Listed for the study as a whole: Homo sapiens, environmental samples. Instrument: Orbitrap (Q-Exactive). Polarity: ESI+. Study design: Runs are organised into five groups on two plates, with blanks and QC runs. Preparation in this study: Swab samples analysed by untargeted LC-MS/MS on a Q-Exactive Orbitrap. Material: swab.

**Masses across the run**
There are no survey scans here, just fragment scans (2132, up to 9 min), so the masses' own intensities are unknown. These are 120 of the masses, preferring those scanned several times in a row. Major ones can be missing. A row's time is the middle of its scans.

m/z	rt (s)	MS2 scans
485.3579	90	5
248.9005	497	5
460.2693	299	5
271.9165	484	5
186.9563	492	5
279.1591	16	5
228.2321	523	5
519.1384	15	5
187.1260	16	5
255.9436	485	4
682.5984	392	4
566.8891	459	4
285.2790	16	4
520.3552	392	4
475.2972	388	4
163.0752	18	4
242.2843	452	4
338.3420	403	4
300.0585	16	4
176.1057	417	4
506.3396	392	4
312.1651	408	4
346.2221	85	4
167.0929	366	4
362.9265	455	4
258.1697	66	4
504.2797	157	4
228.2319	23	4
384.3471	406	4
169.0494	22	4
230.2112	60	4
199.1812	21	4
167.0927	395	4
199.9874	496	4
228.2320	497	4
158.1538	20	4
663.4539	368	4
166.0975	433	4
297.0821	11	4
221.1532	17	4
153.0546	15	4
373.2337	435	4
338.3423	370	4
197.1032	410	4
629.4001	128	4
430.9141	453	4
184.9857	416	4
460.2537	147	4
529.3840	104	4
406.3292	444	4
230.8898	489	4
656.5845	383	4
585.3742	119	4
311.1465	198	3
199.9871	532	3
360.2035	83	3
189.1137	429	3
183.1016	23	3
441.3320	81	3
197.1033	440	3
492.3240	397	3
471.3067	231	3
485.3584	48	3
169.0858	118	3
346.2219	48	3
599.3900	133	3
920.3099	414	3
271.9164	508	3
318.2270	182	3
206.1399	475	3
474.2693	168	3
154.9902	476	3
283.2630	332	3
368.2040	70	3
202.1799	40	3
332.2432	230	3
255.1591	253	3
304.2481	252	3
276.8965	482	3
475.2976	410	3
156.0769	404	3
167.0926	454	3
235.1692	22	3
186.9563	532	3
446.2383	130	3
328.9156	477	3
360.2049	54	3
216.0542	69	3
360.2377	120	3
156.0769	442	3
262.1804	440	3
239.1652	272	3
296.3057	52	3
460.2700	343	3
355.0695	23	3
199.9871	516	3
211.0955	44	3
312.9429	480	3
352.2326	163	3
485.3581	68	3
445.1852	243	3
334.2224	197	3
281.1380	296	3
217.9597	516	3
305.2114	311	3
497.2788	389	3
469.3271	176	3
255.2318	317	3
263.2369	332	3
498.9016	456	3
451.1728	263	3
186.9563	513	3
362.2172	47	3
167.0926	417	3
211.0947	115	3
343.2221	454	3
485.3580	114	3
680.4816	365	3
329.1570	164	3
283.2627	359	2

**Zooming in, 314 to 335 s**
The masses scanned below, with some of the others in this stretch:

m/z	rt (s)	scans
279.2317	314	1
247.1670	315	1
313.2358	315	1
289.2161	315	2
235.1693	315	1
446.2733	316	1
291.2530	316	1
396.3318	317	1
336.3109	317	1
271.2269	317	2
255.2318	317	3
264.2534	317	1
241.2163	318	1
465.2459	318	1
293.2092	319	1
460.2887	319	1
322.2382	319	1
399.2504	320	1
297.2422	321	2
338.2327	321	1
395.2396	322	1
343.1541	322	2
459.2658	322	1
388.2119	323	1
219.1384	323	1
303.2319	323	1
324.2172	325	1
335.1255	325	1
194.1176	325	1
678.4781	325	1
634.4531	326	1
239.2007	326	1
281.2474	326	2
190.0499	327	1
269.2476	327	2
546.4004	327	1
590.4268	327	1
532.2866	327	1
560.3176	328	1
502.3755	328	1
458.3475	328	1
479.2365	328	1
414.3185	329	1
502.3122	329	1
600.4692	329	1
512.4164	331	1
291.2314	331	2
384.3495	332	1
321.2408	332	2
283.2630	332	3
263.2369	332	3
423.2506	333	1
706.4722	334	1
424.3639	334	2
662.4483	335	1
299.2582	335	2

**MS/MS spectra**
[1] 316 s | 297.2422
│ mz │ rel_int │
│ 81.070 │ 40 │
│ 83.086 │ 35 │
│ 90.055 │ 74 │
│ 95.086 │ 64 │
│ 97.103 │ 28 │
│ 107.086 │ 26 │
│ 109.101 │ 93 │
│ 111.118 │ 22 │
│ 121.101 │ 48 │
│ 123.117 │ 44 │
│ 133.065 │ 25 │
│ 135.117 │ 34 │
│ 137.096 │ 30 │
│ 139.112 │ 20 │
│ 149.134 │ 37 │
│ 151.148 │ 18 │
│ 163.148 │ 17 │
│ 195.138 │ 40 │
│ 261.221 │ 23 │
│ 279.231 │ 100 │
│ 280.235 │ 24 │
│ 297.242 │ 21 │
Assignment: The ion is C18H33O3+. (p = 1.00).
Peaks:
  297.242 precursor
  279.231 C18H31O2+ loss of H2O
  261.221 C18H29O+ loss of 2 H2O
  195.138 C12H19O2+
  163.148 C12H19+
  151.148 C11H19+
  139.112 C9H15O+
  137.096 C9H13O+
  135.117 C10H15+
  133.065 C9H9O+
  121.101 C9H13+
  109.101 C8H13+
  107.086 C8H11+
  95.086 C7H11+
  83.086 C6H11+
  81.070 C6H9+

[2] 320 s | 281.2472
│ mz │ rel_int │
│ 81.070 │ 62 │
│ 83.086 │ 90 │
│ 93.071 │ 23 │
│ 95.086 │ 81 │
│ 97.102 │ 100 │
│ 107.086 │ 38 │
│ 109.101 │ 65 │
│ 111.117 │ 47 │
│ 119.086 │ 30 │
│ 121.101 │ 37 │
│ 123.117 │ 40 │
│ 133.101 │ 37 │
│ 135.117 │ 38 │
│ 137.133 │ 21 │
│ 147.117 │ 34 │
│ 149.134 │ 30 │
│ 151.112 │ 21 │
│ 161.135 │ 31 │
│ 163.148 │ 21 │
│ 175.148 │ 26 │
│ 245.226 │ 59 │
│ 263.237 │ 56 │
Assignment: The ion is C18H33O2+. (p = 1.00). Class: Fatty Acyls.
Peaks:
  263.237 C18H31O+ loss of H2O
  245.226 C18H29+ loss of 2 H2O
  163.148 C12H19+
  151.112 C10H15O+
  147.117 C11H15+
  137.133 C10H17+
  135.117 C10H15+
  133.101 C10H13+
  121.101 C9H13+
  119.086 C9H11+
  111.117 C8H15+
  109.101 C8H13+
  107.086 C8H11+
  97.102 C7H13+
  95.086 C7H11+
  83.086 C6H11+
  81.070 C6H9+

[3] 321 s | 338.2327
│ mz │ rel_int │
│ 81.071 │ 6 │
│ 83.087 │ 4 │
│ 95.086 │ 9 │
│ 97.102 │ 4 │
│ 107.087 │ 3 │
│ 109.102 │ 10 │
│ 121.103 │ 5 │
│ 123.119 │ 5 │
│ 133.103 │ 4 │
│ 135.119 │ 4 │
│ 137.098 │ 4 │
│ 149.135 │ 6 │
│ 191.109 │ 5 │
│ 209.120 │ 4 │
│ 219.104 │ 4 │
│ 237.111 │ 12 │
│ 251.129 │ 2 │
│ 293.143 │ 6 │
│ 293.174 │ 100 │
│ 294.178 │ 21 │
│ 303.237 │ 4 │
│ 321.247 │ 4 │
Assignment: Best ion formula, uncertain: C19H32NO4+. This ion alone may not settle the call. (p = 0.64).
Peaks:
  293.174 C17H25O4+ loss of C2H7N
  109.102 C8H13+
  95.086 C7H11+
  81.071 C6H9+

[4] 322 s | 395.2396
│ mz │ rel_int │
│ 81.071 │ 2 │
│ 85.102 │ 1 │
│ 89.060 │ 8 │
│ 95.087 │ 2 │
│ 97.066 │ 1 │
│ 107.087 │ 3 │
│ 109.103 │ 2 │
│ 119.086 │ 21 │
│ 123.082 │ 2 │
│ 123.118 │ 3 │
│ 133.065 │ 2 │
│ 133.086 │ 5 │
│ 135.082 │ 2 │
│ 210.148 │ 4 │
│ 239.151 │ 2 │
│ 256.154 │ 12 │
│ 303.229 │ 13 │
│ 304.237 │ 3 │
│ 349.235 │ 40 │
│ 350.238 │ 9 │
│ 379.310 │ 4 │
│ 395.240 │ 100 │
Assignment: Neutral losses: CH2O2 to 349.235. By mass alone: 133.086 C6H13O3+, 119.086 C9H11+, 89.060 C4H9O2+. Ranked ion formulas (unconfirmed): C17H35N2O8+, score 0.38. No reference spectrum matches.

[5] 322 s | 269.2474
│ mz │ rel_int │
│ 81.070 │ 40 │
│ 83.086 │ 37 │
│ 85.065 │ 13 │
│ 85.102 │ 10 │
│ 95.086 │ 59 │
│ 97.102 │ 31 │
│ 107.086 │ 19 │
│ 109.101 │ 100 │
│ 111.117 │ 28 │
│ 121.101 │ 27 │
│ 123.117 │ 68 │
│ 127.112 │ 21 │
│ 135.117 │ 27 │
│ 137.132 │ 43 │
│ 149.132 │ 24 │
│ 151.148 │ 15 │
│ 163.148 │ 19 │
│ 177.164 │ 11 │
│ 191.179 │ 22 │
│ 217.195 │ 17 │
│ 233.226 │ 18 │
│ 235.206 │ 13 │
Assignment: Ion C17H33O2+, likely [M+H]+ of C17H32O2; structure open. (p = 0.83).
Peaks:
  235.206 C16H27O+
  233.226 C17H29+ loss of 2 H2O
  217.195 C16H25+
  191.179 C14H23+
  151.148 C11H19+
  137.132 C10H17+
  135.117 C10H15+
  127.112 C8H15O+
  121.101 C9H13+
  111.117 C8H15+
  109.101 C8H13+
  107.086 C8H11+
  97.102 C7H13+
  95.086 C7H11+
  85.102 C6H13+
  85.065 C5H9O+
  83.086 C6H11+
  81.070 C6H9+

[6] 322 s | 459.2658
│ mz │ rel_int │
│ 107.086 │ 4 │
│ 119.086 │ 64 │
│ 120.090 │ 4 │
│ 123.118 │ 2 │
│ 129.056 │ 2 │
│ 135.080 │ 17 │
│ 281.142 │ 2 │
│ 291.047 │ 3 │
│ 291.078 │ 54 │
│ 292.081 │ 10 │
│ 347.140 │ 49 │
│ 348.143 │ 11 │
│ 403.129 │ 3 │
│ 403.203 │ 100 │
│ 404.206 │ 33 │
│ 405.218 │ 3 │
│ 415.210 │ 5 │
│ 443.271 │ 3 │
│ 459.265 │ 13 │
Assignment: Neutral losses: C4H8 to 403.203. By mass alone: 119.086 C9H11+. Ranked ion formulas (unconfirmed): C27H40O4P+, score 0.27. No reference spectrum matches.

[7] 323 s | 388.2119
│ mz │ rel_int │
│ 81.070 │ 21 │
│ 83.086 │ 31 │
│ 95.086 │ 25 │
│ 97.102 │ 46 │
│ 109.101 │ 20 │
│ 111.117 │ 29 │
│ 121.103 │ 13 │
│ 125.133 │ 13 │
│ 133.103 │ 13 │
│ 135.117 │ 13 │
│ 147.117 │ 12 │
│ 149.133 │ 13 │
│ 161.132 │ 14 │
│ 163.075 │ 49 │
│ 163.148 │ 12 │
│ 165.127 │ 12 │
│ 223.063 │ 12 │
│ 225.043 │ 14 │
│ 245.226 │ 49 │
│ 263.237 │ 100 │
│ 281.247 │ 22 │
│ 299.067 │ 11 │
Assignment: The ion is C22H30NO5+. A better scan would help confirm this. (p = 0.96).
Peaks:
  165.127 C11H17O+
  163.148 C12H19+
  163.075 C10H11O2+
  161.132 C12H17+
  149.133 C11H17+
  147.117 C11H15+
  135.117 C10H15+
  125.133 C9H17+
  111.117 C8H15+
  109.101 C8H13+
  97.102 C7H13+
  95.086 C7H11+
  83.086 C6H11+
  81.070 C6H9+

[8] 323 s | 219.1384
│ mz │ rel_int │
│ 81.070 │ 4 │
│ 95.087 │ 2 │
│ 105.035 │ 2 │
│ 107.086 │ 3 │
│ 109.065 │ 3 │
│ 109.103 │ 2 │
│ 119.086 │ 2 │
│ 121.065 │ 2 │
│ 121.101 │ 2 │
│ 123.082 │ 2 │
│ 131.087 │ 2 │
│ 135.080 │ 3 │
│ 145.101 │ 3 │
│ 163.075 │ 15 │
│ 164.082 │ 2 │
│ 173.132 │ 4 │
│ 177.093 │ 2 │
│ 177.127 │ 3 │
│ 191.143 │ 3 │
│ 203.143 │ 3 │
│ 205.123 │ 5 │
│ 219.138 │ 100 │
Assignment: The ion is C14H19O2+. (p = 0.99).
Peaks:
  219.138 precursor
  205.123 C13H17O2+ loss of CH2
  191.143 C13H19O+ loss of CO
  177.127 C12H17O+ loss of C2H2O
  173.132 C13H17+ loss of CH2O2
  163.075 C10H11O2+ loss of C4H8
  145.101 C11H13+ loss of C3H6O2
  135.080 C9H11O+ loss of C5H8O
  121.101 C9H13+ loss of C5H6O2
  121.065 C8H9O+ loss of C6H10O
  119.086 C9H11+
  109.065 C7H9O+
  107.086 C8H11+
  81.070 C6H9+

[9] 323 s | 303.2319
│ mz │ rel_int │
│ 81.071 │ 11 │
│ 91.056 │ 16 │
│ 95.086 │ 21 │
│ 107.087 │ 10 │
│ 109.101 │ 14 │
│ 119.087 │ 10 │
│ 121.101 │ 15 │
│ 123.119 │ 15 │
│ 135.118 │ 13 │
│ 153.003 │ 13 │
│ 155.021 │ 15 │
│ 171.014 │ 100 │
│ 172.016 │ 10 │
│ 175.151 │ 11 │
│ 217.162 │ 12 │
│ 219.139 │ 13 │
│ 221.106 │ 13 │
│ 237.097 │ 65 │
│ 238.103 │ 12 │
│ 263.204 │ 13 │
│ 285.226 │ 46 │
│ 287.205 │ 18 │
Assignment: By mass alone: 121.101 C9H13+, 109.101 C8H13+, 95.086 C7H11+. Formula: undetermined. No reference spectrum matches.

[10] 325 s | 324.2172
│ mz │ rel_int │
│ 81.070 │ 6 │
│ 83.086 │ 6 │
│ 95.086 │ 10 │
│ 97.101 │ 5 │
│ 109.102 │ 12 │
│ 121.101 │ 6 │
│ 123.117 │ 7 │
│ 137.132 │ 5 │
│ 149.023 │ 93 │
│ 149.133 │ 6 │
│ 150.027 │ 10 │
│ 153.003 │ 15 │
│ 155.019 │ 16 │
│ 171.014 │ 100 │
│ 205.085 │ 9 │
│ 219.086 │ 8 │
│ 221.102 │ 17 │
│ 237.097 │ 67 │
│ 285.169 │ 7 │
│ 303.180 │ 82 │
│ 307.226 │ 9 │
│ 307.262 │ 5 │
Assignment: The ion is C18H30NO4+. Much of the strong signal is not assigned to this ion.

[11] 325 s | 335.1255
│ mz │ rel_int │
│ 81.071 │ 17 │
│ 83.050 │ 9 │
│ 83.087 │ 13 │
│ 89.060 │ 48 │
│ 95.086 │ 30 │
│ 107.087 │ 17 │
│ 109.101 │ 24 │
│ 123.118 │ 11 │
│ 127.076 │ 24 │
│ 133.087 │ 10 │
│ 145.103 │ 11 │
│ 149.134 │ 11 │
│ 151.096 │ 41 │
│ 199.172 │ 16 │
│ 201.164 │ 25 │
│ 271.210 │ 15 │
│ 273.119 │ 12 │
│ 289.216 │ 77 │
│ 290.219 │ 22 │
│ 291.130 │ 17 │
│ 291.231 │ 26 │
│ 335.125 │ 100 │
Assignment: The ion is C19H20NaO4+. This ion alone may not settle the call.

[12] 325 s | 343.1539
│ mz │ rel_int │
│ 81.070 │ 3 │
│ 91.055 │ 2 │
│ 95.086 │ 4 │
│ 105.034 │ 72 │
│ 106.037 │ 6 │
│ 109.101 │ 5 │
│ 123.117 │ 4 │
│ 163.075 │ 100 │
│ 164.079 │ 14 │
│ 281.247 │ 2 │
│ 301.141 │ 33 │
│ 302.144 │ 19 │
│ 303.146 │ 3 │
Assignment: Tentatively Di(propylene glycol) dibenzoate, CC(COCC(C)OC(=O)c1ccccc1)OC(=O)c1ccccc1 (C20H22O5, [M+H]+). (p = 0.66).
Possible structures for C20H22O5 [M+H]+ (probability):
  Di(propylene glycol) dibenzoate, CC(COCC(C)OC(=O)c1ccccc1)OC(=O)c1ccccc1, p=0.66
  2-(2-benzoyloxypropoxy)propyl benzoate, CC(COC(=O)c1ccccc1)OCC(C)OC(=O)c1ccccc1, p=0.09
  3-(3-benzoyloxypropoxy)propyl benzoate, O=C(OCCCOCCCOC(=O)c1ccccc1)c1ccccc1, p=0.08
  2-(1-benzoyloxypropan-2-yloxy)propyl benzoate, CC(COC(=O)c1ccccc1)OC(C)COC(=O)c1ccccc1, p=0.08
  not listed, p=0.09
Peaks:
  163.075 C10H11O2+
  109.101 C8H13+
  105.034 C7H5O+

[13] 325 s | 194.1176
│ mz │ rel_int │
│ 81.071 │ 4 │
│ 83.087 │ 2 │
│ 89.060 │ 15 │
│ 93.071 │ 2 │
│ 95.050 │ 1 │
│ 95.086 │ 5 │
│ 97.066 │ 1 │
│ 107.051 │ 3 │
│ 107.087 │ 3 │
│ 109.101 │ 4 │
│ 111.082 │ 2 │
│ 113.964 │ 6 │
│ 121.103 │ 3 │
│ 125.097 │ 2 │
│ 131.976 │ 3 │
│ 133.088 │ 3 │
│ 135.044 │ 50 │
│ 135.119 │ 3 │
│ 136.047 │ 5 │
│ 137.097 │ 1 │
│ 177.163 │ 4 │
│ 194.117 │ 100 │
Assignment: The ion is C11H16NO2+. (p = 0.99).
Peaks:
  194.117 precursor
  135.044 C8H7O2+ loss of C3H9N
  109.101 C8H13+ loss of C3H3NO2
  95.086 C7H11+ loss of C4H5NO2

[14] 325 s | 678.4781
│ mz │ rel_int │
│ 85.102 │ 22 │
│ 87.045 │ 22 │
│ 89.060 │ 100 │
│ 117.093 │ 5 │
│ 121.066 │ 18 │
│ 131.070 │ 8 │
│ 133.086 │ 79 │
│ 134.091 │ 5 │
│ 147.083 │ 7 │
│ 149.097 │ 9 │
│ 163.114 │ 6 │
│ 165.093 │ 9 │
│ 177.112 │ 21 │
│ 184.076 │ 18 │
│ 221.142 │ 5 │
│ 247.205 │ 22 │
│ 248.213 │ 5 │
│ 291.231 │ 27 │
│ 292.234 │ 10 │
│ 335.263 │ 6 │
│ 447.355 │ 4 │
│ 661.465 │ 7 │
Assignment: [M+NH4]+ of C35H64O11; a weak lead is CCCCCCCCCc1ccc(OCCOCCOCCOCCOCCOCCOCCOCCOCCOCCO)cc1 or something close to it. (p = 0.52).
Possible structures for C35H64O11 [M+NH4]+ (probability):
  CCCCCCCCCc1ccc(OCCOCCOCCOCCOCCOCCOCCOCCOCCOCCO)cc1, p=0.18
  CCCCCCC(C)(C)c1ccc(OCCOCCOCCOCCOCCOCCOCCOCCOCCOCCO)cc1, p=0.14
  CC(C)CC(C)CC(C)c1ccc(OCCOCCOCCOCCOCCOCCOCCOCCOCCOCCO)cc1, p=0.06
  not listed, p=0.62
Peaks:
  291.231 C19H31O2+
  247.205 C17H27O+
  184.076 C12H10NO+
  177.112 C8H17O4+
  149.097 C10H13O+
  133.086 C6H13O3+
  131.070 C6H11O3+
  89.060 C4H9O2+
  87.045 C4H7O2+
  85.102 C6H13+

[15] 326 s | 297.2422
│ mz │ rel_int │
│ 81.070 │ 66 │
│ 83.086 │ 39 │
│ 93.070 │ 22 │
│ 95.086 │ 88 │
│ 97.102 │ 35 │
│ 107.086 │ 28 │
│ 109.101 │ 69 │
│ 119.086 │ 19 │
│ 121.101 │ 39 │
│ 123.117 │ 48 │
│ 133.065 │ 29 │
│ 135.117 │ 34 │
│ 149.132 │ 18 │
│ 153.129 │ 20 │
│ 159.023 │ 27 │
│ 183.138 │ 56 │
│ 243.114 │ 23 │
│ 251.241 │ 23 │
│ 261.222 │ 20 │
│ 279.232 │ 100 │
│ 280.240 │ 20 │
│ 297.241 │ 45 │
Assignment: The ion is C18H33O3+. (p = 1.00).
Peaks:
  297.241 precursor
  279.232 C18H31O2+ loss of H2O
  261.222 C18H29O+ loss of 2 H2O
  183.138 C11H19O2+
  149.132 C11H17+
  135.117 C10H15+
  133.065 C9H9O+
  121.101 C9H13+
  119.086 C9H11+
  109.101 C8H13+
  107.086 C8H11+
  97.102 C7H13+
  95.086 C7H11+
  93.070 C7H9+
  83.086 C6H11+
  81.070 C6H9+

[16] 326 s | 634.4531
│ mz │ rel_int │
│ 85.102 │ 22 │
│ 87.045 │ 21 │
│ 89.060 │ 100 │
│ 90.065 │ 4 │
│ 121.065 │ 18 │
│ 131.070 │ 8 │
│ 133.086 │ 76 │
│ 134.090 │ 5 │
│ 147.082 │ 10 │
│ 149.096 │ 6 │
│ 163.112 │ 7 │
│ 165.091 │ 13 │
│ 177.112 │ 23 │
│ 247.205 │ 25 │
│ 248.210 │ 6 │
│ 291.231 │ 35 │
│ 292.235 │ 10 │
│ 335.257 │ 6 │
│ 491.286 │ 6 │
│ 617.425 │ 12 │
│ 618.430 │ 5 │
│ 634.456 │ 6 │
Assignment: C33H60O10, seen as [M+NH4]+. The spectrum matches Nonoxynol-9, CCCCCCCCCc1ccc(OCCOCCOCCOCCOCCOCCOCCOCCOCCO)cc1 (MSI level 2). A positional isomer or stereoisomer could give the same spectrum. Class: Phenol ethers.
Peaks:
  634.456 precursor
  617.425 C33H61O10+ loss of NH3
  491.286 C24H43O10+ from *c1ccc(OCCOCCOCCOCCOCCOCCOCCOCCOCCO)cc1
  291.231 C19H31O2+ from *CCOCCOc1ccc(CCCCCCCCC)cc1
  247.205 C17H27O+ from *CCOc1ccc(CCCCCCCCC)cc1
  177.112 C8H17O4+ from *CCOCCOCCOCCO
  165.091 C10H13O2+
  163.112 C11H15O+
  149.096 C10H13O+
  133.086 C6H13O3+ from *CCOCCOCCO
  131.070 C6H11O3+
  121.065 C8H9O+
  89.060 C4H9O2+ from *CCOCCO
  87.045 C4H7O2+
  85.102 C6H13+ from *CCCCCC

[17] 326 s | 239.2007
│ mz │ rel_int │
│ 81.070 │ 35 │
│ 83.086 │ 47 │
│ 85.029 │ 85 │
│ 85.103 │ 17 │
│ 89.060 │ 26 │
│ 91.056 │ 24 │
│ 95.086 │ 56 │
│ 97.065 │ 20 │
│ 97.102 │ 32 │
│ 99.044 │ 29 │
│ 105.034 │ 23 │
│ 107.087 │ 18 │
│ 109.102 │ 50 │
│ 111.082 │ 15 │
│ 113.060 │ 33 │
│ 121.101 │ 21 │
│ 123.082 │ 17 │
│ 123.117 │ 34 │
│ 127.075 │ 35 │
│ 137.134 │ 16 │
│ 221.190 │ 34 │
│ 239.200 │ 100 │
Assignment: The ion is C15H27O2+. (p = 0.99).
Peaks:
  239.200 precursor
  221.190 C15H25O+ loss of H2O
  127.075 C7H11O2+
  121.101 C9H13+
  113.060 C6H9O2+
  109.102 C8H13+
  99.044 C5H7O2+
  97.102 C7H13+
  97.065 C6H9O+
  95.086 C7H11+
  85.029 C4H5O2+
  83.086 C6H11+
  81.070 C6H9+

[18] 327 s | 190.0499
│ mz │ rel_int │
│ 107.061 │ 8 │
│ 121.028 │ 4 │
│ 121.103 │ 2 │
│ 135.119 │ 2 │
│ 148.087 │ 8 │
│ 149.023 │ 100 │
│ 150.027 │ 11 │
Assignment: Best ion formula, uncertain: C10H8NO3+. The call may need more than this one scan. (p = 0.83).
Peaks:
  149.023 C8H5O3+ loss of C2H3N

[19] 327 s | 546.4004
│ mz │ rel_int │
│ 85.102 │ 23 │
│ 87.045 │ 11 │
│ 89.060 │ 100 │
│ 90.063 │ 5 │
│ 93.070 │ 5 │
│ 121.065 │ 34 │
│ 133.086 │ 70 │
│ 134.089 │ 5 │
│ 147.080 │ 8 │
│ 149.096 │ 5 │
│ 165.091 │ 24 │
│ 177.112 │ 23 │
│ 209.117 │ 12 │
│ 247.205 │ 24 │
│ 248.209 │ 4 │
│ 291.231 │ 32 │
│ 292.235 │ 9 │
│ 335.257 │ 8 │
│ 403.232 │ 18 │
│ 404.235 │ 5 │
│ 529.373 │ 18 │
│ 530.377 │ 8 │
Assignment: [M+NH4]+ of C29H52O8; a weak lead is CCCCCCCCCc1ccc(OCCOCCOCCOCCOCCOCCOCCO)cc1 or something close to it. (p = 0.52). Class: Benzene and substituted derivatives.
Possible structures for C29H52O8 [M+NH4]+ (probability):
  CCCCCCCCCc1ccc(OCCOCCOCCOCCOCCOCCOCCO)cc1, p=0.22
  CCCCCCC(C)(C)c1ccc(OCCOCCOCCOCCOCCOCCOCCO)cc1, p=0.18
  not listed, p=0.60
Peaks:
  529.373 C29H53O8+ loss of NH3
  403.232 C20H35O8+
  291.231 C19H31O2+
  247.205 C17H27O+
  209.117 C12H17O3+
  165.091 C10H13O2+
  149.096 C10H13O+
  147.080 C10H11O+
  121.065 C8H9O+
  93.070 C7H9+
  87.045 C4H7O2+
  85.102 C6H13+

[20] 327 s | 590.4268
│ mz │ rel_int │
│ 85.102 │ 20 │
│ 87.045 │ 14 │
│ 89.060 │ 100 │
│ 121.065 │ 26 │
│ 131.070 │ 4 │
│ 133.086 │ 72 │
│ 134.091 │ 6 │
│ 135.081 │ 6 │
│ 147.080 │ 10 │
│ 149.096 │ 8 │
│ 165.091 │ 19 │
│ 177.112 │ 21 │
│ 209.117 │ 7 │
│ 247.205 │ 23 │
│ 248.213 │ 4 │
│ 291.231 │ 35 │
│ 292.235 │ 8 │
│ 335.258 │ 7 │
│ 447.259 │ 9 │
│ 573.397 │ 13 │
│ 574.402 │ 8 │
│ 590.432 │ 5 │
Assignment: [M+NH4]+ of C31H56O9; a weak lead is CCCCCCCCCc1ccc(OCCOCCOCCOCCOCCOCCOCCOCCO)cc1 or something close to it. (p = 0.52). Class: Phenol ethers.
Possible structures for C31H56O9 [M+NH4]+ (probability):
  CCCCCCCCCc1ccc(OCCOCCOCCOCCOCCOCCOCCOCCO)cc1, p=0.30
  CCCCCCC(C)(C)c1ccc(OCCOCCOCCOCCOCCOCCOCCOCCO)cc1, p=0.20
  not listed, p=0.50
Peaks:
  590.432 precursor
  447.259 C22H39O9+
  291.231 C19H31O2+
  247.205 C17H27O+
  209.117 C12H17O3+
  165.091 C10H13O2+
  149.096 C10H13O+
  147.080 C10H11O+
  135.081 C9H11O+
  131.070 C6H11O3+
  121.065 C8H9O+
  87.045 C4H7O2+
  85.102 C6H13+

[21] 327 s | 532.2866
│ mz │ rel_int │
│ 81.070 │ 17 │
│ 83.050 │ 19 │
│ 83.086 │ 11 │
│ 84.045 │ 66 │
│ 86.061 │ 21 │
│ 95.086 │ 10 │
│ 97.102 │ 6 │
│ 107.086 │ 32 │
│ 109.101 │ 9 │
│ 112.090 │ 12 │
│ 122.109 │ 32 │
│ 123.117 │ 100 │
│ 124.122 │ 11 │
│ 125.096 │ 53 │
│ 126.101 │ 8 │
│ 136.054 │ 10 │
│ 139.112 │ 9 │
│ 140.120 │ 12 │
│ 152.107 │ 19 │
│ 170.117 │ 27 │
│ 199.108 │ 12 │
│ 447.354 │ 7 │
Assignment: By mass alone: 109.101 C8H13+, 107.086 C8H11+, 95.086 C7H11+, 86.061 C4H8NO+, 84.045 C4H6NO+, 83.086 C6H11+, 83.050 C5H7O+, 81.070 C6H9+. Ranked ion formulas (unconfirmed): C24H42N3O10+, score 0.09. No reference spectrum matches.

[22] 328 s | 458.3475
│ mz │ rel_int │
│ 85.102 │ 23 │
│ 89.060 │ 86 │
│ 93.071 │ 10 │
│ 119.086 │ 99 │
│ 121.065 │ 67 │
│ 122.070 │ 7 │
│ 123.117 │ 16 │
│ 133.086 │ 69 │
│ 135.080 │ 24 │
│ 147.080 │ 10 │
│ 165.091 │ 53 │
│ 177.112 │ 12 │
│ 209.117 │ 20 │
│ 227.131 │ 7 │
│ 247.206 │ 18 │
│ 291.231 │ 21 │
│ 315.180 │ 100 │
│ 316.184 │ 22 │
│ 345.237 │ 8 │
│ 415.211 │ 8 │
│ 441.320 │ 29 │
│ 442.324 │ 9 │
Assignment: The ion is C25H48NO6+. (p = 1.00). Class: Benzene and substituted derivatives.
Peaks:
  441.320 C25H45O6+ loss of NH3
  315.180 C16H27O6+
  247.206 C17H27O+
  209.117 C12H17O3+
  165.091 C10H13O2+
  147.080 C10H11O+
  135.080 C9H11O+
  121.065 C8H9O+
  119.086 C9H11+
  85.102 C6H13+

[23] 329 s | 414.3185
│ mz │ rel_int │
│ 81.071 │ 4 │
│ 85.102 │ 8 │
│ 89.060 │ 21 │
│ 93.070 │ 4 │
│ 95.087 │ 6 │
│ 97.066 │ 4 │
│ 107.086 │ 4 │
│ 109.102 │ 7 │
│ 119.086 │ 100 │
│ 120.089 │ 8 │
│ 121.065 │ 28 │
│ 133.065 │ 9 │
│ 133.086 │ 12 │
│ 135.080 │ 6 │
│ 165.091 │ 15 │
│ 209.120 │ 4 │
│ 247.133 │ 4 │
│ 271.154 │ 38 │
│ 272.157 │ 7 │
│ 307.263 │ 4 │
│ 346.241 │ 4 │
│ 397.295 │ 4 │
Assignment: Ion C23H44NO5+, likely [M+NH4]+ of C23H40O5; structure open. (p = 0.96).
Possible structures for C23H40O5 [M+NH4]+ (probability):
  nonoxynol 4, CCCCCCCCCc1ccc(OCCOCCOCCOCCO)cc1, p=0.08
  CCCCCCC(C)(C)c1ccc(OCCOCCOCCOCCO)cc1, p=0.05
  not listed, p=0.87
Peaks:
  307.263 C20H35O2+
  271.154 C14H23O5+
  165.091 C10H13O2+
  135.080 C9H11O+
  133.065 C9H9O+
  121.065 C8H9O+
  119.086 C9H11+
  109.102 C8H13+
  107.086 C8H11+
  93.070 C7H9+
  85.102 C6H13+
  81.071 C6H9+

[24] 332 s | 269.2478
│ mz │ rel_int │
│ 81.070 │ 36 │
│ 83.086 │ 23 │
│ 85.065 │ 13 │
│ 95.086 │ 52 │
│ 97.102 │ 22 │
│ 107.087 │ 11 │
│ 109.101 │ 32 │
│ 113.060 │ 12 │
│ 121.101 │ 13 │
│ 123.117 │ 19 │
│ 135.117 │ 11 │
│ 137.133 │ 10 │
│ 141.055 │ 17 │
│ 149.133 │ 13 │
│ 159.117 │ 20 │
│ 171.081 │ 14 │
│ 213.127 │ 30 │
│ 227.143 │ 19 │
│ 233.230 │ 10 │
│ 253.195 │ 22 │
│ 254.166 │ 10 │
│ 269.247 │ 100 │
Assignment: The ion is C17H33O2+. (p = 0.99).
Peaks:
  269.247 precursor
  137.133 C10H17+
  135.117 C10H15+
  121.101 C9H13+
  113.060 C6H9O2+
  109.101 C8H13+
  97.102 C7H13+
  95.086 C7H11+
  85.065 C5H9O+
  83.086 C6H11+
  81.070 C6H9+

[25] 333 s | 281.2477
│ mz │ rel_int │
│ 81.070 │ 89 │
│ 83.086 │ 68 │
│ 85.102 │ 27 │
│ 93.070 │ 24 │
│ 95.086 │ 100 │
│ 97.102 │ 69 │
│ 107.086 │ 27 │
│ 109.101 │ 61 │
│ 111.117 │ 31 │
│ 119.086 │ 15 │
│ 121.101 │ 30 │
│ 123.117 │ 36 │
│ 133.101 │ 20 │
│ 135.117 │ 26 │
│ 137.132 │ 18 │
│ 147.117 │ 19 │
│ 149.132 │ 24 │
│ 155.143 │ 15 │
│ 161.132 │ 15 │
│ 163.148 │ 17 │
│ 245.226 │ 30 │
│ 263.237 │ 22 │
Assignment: The ion is C18H33O2+. (p = 1.00). Class: Fatty Acyls.
Peaks:
  263.237 C18H31O+ loss of H2O
  245.226 C18H29+ loss of 2 H2O
  163.148 C12H19+
  155.143 C10H19O+
  149.132 C11H17+
  147.117 C11H15+
  137.132 C10H17+
  135.117 C10H15+
  133.101 C10H13+
  121.101 C9H13+
  119.086 C9H11+
  111.117 C8H15+
  109.101 C8H13+
  107.086 C8H11+
  97.102 C7H13+
  95.086 C7H11+
  93.070 C7H9+
  85.102 C6H13+
  83.086 C6H11+
  81.070 C6H9+

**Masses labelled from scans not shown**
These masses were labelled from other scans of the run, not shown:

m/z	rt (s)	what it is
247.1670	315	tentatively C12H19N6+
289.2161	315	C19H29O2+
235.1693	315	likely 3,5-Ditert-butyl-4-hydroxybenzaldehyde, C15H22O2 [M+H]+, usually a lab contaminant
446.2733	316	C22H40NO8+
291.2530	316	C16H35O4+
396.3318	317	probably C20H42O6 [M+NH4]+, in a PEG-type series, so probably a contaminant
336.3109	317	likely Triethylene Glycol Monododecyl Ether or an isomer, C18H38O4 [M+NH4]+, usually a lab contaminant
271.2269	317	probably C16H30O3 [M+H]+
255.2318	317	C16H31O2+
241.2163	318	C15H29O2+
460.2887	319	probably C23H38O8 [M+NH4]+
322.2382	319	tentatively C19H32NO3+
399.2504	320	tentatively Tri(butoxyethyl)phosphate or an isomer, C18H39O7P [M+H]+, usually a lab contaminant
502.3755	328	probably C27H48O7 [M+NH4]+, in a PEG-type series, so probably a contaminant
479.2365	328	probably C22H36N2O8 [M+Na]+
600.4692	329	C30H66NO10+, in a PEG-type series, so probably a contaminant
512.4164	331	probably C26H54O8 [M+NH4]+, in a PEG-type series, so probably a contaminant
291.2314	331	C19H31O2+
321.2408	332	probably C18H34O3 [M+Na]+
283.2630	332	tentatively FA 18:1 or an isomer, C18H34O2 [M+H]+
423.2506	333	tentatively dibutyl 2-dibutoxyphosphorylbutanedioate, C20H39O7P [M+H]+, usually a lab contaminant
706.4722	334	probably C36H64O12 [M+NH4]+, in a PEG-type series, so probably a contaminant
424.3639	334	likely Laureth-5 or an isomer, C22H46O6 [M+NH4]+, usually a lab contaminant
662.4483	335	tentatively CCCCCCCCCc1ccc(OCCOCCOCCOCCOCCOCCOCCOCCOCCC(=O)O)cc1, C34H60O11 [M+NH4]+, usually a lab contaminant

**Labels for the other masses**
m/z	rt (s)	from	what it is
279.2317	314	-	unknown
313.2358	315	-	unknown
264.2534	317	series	likely an ethoxylated polymer, in a series 44.026 Da apart in neutral mass
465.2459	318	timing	probably [M+Na]+ of the molecule that gives 460.2887 (C23H38O8)
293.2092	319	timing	probably [M+Na]+ of the molecule that gives 271.2269 (C16H30O3)
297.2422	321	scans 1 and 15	C18H33O3+
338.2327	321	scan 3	tentatively C19H32NO4+
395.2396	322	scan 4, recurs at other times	unknown (perhaps background, or a peak's tail)
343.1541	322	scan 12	tentatively Di(propylene glycol) dibenzoate, C20H22O5 [M+H]+, usually a lab contaminant
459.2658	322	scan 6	unknown
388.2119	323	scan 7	probably C22H30NO5+
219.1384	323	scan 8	C14H19O2+
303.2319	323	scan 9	unknown
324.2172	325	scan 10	probably C18H30NO4+ (the spectrum may be mixed)
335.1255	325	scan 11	probably C19H20NaO4+
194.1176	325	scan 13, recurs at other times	C11H16NO2+ (perhaps background, or a peak's tail)
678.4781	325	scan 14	tentatively CCCCCCCCCc1ccc(OCCOCCOCCOCCOCCOCCOCCOCCOCCOCCO)cc1 or an isomer, C35H64O11 [M+NH4]+, usually a lab contaminant
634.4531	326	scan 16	putatively Nonoxynol-9, C33H60O10 [M+NH4]+, usually a lab contaminant
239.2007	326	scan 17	C15H27O2+
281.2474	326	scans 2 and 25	C18H33O2+
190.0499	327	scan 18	tentatively C10H8NO3+
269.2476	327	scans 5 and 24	probably C17H32O2 [M+H]+
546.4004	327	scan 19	tentatively CCCCCCCCCc1ccc(OCCOCCOCCOCCOCCOCCOCCO)cc1 or an isomer, C29H52O8 [M+NH4]+, usually a lab contaminant
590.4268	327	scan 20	tentatively CCCCCCCCCc1ccc(OCCOCCOCCOCCOCCOCCOCCOCCO)cc1 or an isomer, C31H56O9 [M+NH4]+, usually a lab contaminant
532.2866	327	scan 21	unknown
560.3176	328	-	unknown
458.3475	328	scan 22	C25H48NO6+, in a PEG-type series, so probably a contaminant
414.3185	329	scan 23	probably C23H40O5 [M+NH4]+
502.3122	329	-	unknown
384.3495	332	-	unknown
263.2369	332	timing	probably [M+H-2H2O]+ of the molecule that gives 321.2408 (C18H34O3)
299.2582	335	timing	probably [M+H]+ of the molecule that gives 321.2408 (C18H34O3)

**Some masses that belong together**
- At 317 s, 2 masses probably come from one molecule, C16H30O3: 271.2269 [M+H]+ and 293.2092 [M+Na]+.
- At 319 s, 2 masses probably come from one molecule, C23H38O8: 460.2887 [M+NH4]+ and 465.2459 [M+Na]+.
- At 332 s, 3 masses probably come from one molecule, C18H34O3: 321.2408 [M+Na]+, 299.2582 [M+H]+ and 263.2369 [M+H-2H2O]+.